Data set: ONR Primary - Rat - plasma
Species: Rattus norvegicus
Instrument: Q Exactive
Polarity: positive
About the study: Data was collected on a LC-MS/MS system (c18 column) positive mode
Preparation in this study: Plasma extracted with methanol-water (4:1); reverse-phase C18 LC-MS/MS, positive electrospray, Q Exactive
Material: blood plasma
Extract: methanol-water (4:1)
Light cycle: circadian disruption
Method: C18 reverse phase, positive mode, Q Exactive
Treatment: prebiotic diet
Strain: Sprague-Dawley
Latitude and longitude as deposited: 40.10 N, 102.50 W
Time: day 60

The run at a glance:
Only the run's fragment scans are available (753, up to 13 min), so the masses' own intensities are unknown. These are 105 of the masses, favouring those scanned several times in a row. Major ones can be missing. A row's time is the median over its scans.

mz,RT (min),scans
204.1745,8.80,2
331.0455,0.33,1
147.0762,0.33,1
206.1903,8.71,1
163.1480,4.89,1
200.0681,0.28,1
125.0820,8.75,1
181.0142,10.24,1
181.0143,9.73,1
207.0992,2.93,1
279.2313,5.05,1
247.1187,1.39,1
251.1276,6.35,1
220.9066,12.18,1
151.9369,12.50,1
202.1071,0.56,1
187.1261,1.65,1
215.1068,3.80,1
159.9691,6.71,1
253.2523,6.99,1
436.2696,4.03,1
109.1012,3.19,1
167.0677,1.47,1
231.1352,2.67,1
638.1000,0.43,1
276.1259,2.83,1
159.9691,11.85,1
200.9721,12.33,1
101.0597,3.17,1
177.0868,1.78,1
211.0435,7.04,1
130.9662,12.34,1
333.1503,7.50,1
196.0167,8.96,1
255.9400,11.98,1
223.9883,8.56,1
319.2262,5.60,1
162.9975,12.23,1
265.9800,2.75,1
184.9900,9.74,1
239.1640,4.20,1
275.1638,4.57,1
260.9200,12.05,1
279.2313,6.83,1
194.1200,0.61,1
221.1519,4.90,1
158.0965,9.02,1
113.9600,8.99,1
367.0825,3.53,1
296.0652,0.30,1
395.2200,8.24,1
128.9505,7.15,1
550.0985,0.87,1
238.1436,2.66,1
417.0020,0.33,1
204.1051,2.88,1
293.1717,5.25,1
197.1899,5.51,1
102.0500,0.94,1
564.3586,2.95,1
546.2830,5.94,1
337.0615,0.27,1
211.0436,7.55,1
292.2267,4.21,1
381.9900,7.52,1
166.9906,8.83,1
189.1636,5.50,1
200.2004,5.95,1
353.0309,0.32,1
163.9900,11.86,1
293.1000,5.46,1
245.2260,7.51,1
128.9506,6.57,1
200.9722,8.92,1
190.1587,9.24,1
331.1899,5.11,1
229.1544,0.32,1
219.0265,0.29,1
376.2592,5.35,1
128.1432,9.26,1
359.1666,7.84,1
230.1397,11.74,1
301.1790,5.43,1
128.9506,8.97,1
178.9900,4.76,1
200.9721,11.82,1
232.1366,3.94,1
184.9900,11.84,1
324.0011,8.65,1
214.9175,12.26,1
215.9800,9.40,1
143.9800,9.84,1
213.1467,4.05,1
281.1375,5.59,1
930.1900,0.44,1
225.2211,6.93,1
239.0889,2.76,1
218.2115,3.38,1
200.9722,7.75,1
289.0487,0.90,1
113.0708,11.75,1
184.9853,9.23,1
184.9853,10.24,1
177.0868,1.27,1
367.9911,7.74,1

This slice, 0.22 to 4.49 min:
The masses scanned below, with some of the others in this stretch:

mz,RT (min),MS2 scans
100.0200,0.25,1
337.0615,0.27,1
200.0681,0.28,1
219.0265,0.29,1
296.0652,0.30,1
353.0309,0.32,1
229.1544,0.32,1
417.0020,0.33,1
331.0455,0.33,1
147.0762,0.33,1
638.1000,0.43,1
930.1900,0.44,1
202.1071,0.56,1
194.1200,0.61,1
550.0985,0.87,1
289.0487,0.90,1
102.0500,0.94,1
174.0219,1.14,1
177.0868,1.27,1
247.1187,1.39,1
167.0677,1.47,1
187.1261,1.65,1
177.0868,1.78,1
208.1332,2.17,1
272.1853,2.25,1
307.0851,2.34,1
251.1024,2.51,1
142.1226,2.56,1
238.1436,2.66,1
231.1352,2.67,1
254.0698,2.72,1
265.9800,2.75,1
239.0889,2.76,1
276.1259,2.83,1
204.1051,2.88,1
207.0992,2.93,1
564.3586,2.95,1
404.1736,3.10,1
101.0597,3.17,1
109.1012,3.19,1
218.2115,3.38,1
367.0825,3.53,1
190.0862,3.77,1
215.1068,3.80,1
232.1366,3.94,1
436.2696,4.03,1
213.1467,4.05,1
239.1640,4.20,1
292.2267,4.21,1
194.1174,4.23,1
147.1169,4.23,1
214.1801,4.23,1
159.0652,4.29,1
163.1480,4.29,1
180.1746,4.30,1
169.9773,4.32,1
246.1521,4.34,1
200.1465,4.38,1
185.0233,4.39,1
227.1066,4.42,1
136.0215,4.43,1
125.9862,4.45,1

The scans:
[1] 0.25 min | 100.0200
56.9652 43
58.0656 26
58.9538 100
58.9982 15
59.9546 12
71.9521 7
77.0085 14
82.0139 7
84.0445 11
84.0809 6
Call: Not annotated.

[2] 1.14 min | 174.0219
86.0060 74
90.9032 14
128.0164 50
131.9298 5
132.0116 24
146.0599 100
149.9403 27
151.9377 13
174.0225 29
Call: Best ion formula, uncertain: C6H8NO3S+.

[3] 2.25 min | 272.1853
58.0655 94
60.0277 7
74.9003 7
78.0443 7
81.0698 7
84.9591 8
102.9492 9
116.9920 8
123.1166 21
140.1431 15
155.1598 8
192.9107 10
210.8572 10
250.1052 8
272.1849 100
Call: Best ion formula, uncertain: C14H26NO4+. A better scan would help confirm this.
Peaks: 58.0655 C3H8N+ | 81.0698 C6H9+ | 123.1166 C9H15+ | 140.1431 C9H18N+ | 272.1849 C14H26NO4+ precursor
Candidates for C14H25NO4 [M+H]+, with the chance of each: CC1(C)CC(OC(=O)CCCC(=O)O)CC(C)(C)N1 18% | COC(=O)CCC(=O)OC1CC(C)(C)NC(C)(C)C1 9% | CC(CC(=O)OC1CC(C)(C)NC(C)(C)C1)C(=O)O 8% | other 65%

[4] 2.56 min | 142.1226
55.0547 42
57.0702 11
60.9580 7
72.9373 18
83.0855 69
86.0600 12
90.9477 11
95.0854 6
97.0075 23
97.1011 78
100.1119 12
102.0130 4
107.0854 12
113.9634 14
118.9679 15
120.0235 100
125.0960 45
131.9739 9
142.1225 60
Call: Ion formula C8H16NO+; adduct and structure open.
Peaks: 55.0547 C4H7+ loss of C4H9NO | 57.0702 C4H9+ loss of C4H7NO | 83.0855 C6H11+ loss of C2H5NO | 86.0600 C4H8NO+ loss of C4H8 | 95.0854 C7H11+ loss of CH5NO | 97.1011 C7H13+ loss of CH3NO | 100.1119 C6H14N+ loss of C2H2O | 107.0854 C8H11+ loss of H2O + NH3 | 125.0960 C8H13O+ loss of NH3 | 142.1225 C8H16NO+ precursor

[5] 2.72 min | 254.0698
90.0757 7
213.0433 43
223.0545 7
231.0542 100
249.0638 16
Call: Reads as metal adduct ion.

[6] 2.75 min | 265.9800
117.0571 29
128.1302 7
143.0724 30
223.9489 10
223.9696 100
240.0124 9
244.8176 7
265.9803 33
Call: Ion C11H9BrNO2+, likely [M+H]+ of C11H8BrNO2; structure open.
Peaks: 117.0571 C8H7N+• | 143.0724 C10H9N+• | 223.9696 C9H7BrNO+ loss of C2H2O | 265.9803 C11H9BrNO2+ precursor

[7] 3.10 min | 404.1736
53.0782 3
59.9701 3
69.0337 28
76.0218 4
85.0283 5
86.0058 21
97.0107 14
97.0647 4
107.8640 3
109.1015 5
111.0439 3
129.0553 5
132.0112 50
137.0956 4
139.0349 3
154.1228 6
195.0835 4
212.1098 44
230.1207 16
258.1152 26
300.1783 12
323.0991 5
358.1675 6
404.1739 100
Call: Neutral losses: CH2O2 to 358.1675, C6H10O4 to 258.1152. Ranked ion formulas (unconfirmed): C18H30NO7S+ 0.55. Top candidate: [M+H]+ of C18H29NO7S. Under C18H30NO7S+: fragment formulas: 358.1675 C17H28NO5S+, 258.1152 C12H20NO3S+, 230.1207 C11H20NO2S+, 212.1098 C11H18NOS+, 195.0835 C11H15OS+, 154.1228 C9H16NO+, 137.0956 C9H13O+, 132.0112 C4H6NO2S+, 129.0553 C6H9O3+, 111.0439 C6H7O2+, 109.1015 C8H13+, 97.0647 C6H9O+, 97.0107 C5H5S+, 86.0058 C3H4NS+, 85.0283 C4H5O2+, 76.0218 C2H6NS+, 69.0337 C4H5O+.

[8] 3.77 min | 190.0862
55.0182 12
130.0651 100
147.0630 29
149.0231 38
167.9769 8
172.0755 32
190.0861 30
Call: Tentatively Indole-3-propionic acid, O=C(O)CCc1c[nH]c2ccccc12 (C11H11NO2, [M+H]+). Likely class: Indoles and derivatives.
Peaks: 55.0182 C3H3O+ | 130.0651 C9H8N+ loss of C2H4O2 | 172.0755 C11H10NO+ loss of H2O | 190.0861 C11H12NO2+ precursor
Candidates for C11H11NO2 [M+H]+, with the chance of each: Indole-3-propionic acid, O=C(O)CCc1c[nH]c2ccccc12 55% | other 45%

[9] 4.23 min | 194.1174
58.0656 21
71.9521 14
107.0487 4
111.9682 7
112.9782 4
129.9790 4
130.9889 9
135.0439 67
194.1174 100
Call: Ion C11H16NO2+, likely [M]+ of C11H16NO2; structure open.
Peaks: 58.0656 C3H8N+ | 107.0487 C7H7O+ loss of C4H9NO | 135.0439 C8H7O2+ loss of C3H9N | 194.1174 C11H16NO2+ precursor
Candidates for C11H16NO2 [M]+, with the chance of each: (4-carboxyphenyl)methyl-trimethylazanium, C[N+](C)(C)Cc1ccc(C(=O)O)cc1 48% | (3-carboxyphenyl)methyl-trimethylazanium, C[N+](C)(C)Cc1cccc(C(=O)O)c1 3% | other 49%

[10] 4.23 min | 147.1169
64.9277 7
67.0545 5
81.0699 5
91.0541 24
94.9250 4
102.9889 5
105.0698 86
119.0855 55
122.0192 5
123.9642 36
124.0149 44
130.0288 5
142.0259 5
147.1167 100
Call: Best ion formula, uncertain: C11H15+. A better scan would help confirm this.
Peaks: 67.0545 C5H7+ loss of C6H8 | 81.0699 C6H9+ loss of C5H6 | 91.0541 C7H7+ loss of C4H8 | 105.0698 C8H9+ loss of C3H6 | 119.0855 C9H11+ loss of C2H4 | 147.1167 C11H15+ precursor

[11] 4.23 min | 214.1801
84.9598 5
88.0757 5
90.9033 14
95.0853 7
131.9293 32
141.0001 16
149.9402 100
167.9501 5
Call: Best ion formula, uncertain: C12H24NO2+. This spectrum alone may not be enough to confirm it. Much of the strong signal is not assigned to this ion.

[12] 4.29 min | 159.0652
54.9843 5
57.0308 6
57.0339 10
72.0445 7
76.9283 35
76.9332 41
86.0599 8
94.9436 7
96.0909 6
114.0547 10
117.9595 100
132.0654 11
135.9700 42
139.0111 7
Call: Reads as inorganic or metal-containing ion.

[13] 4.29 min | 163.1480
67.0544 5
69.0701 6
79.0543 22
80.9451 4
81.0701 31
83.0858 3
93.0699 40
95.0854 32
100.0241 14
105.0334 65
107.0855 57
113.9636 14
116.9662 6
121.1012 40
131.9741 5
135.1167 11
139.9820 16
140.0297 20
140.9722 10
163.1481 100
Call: Ion formula C12H19+; adduct and structure open. May be an in-source fragment.
Peaks: 67.0544 C5H7+ loss of C7H12 | 69.0701 C5H9+ loss of C7H10 | 79.0543 C6H7+ loss of C6H12 | 81.0701 C6H9+ loss of C6H10 | 83.0858 C6H11+ loss of C6H8 | 93.0699 C7H9+ loss of C5H10 | 95.0854 C7H11+ loss of C5H8 | 107.0855 C8H11+ loss of C4H8 | 121.1012 C9H13+ loss of C3H6 | 135.1167 C10H15+ loss of C2H4 | 163.1481 C12H19+ precursor

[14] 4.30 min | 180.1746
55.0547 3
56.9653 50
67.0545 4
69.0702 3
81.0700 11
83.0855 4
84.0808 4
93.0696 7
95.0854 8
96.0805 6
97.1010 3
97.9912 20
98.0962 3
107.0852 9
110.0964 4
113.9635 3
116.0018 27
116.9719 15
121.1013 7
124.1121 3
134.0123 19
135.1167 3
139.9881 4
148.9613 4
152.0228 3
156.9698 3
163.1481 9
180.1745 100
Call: Ion formula C12H22N+; adduct and structure open. A better scan would help confirm this. Much of the strong signal is not assigned to this ion.

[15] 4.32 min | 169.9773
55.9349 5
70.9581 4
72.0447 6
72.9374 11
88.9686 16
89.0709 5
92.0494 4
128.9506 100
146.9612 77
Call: Reads as inorganic or metal-containing ion.

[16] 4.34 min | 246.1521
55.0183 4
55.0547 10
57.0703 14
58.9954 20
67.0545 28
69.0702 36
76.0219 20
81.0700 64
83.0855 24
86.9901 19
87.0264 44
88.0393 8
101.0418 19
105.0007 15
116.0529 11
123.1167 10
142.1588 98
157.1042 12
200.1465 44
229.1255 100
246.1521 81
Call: Likely 2-octyl-1,3-thiazolidine-4-carboxylic acid, CCCCCCCCC1NC(C(=O)O)CS1 (C12H23NO2S, [M+H]+). Likely class: Carboxylic acids and derivatives.
Peaks: 55.0183 C3H3O+ | 55.0547 C4H7+ | 57.0703 C4H9+ from *CCCC | 58.9954 C2H3S+ | 67.0545 C5H7+ | 69.0702 C5H9+ | 76.0219 C2H6NS+ | 81.0700 C6H9+ | 83.0855 C6H11+ | 86.9901 C3H3OS+ | 87.0264 C4H7S+ | 88.0393 C3H6NO2+ | 101.0418 C5H9S+ | 105.0007 C3H5O2S+ | 116.0529 C5H10NS+ | 123.1167 C9H15+ | 142.1588 C9H20N+ | 157.1042 C9H17S+ loss of C3H7NO2 | 200.1465 C11H22NS+ loss of CH2O2 | 229.1255 C12H21O2S+ loss of NH3 | 246.1521 C12H24NO2S+ precursor
Candidates for C12H23NO2S [M+H]+, with the chance of each: 2-octyl-1,3-thiazolidine-4-carboxylic acid, CCCCCCCCC1NC(C(=O)O)CS1 70% | other 30%

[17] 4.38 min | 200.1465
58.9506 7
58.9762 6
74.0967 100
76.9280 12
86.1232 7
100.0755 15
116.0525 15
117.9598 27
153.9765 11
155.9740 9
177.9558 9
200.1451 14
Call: Best ion formula, uncertain: C11H22NS+. This spectrum alone may not be enough to confirm it.
Peaks: 74.0967 C4H12N+ | 116.0525 C5H10NS+ loss of C6H12 | 200.1451 C11H22NS+ precursor

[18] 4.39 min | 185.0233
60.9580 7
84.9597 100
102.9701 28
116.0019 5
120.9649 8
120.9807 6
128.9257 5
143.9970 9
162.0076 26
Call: Likely calcium adduct ion: CaC5H9N2O3+.

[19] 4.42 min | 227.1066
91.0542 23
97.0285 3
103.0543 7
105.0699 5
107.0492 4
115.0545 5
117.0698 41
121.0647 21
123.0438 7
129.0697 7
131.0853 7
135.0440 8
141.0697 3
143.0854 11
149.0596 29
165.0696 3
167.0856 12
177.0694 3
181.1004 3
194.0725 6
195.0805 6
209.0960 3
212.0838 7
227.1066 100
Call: Tentatively Pinosylvin methyl ether, COc1cc(O)cc(C=Cc2ccccc2)c1 (C15H14O2, [M+H]+). Likely class: Stilbenes.
Peaks: 91.0542 C7H7+ | 97.0285 C5H5O2+ | 103.0543 C8H7+ | 105.0699 C8H9+ | 107.0492 C7H7O+ | 115.0545 C9H7+ | 117.0698 C9H9+ | 121.0647 C8H9O+ | 123.0438 C7H7O2+ | 129.0697 C10H9+ loss of C5H6O2 | 131.0853 C10H11+ loss of C5H4O2 | 135.0440 C8H7O2+ loss of C7H8 | 141.0697 C11H9+ loss of C4H6O2 | 143.0854 C11H11+ loss of C4H4O2 | 149.0596 C9H9O2+ loss of C6H6 | 165.0696 C13H9+ loss of C2H6O2 | 167.0856 C13H11+ loss of C2H4O2 | 177.0694 C14H9+ | 181.1004 C14H13+ loss of CH2O2 | 194.0725 C14H10O+• | 195.0805 C14H11O+ loss of CH4O | 209.0960 C15H13O+ loss of H2O | 212.0838 C14H12O2+• | 227.1066 C15H15O2+ precursor
Candidates for C15H14O2 [M+H]+, with the chance of each: Pinosylvin methyl ether, COc1cc(O)cc(C=Cc2ccccc2)c1 65% | C=C1C(OC)=CC(=O)C1C=Cc1ccccc1 4% | 5-methoxy-2-[(E)-2-phenylethenyl]phenol, COc1ccc(C=Cc2ccccc2)c(O)c1 3% | other 28%

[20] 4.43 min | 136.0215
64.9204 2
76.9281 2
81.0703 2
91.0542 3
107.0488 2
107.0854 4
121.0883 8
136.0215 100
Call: Unassigned.

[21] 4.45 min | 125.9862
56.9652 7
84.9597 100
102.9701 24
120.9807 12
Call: Likely calcium adduct ion: CaC3H4NO2+.

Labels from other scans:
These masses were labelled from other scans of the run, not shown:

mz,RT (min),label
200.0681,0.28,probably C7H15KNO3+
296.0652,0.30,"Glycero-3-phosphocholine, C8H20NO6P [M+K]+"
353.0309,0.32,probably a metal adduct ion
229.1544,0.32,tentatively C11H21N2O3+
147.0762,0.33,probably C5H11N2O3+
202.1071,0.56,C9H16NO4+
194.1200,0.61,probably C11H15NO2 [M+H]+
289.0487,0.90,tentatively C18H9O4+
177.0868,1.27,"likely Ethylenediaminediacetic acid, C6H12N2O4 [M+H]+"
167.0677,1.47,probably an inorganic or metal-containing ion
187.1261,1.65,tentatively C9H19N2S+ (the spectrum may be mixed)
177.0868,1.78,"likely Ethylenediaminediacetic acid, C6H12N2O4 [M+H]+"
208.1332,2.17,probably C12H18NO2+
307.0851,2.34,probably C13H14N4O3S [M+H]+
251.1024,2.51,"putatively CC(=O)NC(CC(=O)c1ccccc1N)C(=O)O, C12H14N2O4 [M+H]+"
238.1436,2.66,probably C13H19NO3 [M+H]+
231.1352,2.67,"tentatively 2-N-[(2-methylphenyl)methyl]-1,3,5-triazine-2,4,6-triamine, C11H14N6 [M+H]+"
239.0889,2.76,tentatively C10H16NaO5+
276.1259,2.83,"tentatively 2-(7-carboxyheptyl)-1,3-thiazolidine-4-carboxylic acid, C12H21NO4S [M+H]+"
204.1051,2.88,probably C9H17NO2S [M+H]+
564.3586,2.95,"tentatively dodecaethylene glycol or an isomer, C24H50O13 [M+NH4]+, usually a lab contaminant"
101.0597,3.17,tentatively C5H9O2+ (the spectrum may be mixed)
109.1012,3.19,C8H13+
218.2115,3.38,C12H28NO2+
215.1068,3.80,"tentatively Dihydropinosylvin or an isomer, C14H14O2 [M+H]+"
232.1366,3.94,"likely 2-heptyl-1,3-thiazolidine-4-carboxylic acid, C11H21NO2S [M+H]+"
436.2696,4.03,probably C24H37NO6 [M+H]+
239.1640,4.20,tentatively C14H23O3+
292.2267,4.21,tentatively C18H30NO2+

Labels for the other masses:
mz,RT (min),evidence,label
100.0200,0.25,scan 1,unknown
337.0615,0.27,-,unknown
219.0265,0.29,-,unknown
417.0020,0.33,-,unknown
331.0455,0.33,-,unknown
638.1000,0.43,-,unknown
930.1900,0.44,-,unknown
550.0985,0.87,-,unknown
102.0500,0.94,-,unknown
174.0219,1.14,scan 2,tentatively C6H8NO3S+
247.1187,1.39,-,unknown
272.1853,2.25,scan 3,tentatively C14H26NO4+
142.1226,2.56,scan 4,C8H16NO+
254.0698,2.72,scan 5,probably a metal adduct ion
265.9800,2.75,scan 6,probably C11H8BrNO2 [M+H]+
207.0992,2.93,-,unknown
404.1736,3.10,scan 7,unknown
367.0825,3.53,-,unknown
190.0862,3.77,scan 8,"tentatively Indole-3-propionic acid, C11H11NO2 [M+H]+"
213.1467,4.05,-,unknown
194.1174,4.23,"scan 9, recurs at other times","probably C11H16NO2 [M]+ (perhaps background, or a peak's tail)"
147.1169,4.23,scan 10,tentatively C11H15+
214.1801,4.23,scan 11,tentatively C12H24NO2+ (the spectrum may be mixed)
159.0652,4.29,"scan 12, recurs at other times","probably an inorganic or metal-containing ion (perhaps background, or a peak's tail)"
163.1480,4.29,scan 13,C12H19+
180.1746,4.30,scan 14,probably C12H22N+ (the spectrum may be mixed)
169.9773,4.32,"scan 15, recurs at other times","probably an inorganic or metal-containing ion (perhaps background, or a peak's tail)"
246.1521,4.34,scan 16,"likely 2-octyl-1,3-thiazolidine-4-carboxylic acid, C12H23NO2S [M+H]+"
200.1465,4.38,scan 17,tentatively C11H22NS+
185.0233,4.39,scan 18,probably a calcium adduct ion
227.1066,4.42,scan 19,"tentatively Pinosylvin methyl ether, C15H14O2 [M+H]+"
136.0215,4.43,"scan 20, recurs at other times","unknown (perhaps background, or a peak's tail)"
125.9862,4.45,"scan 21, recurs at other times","probably a calcium adduct ion (perhaps background, or a peak's tail)"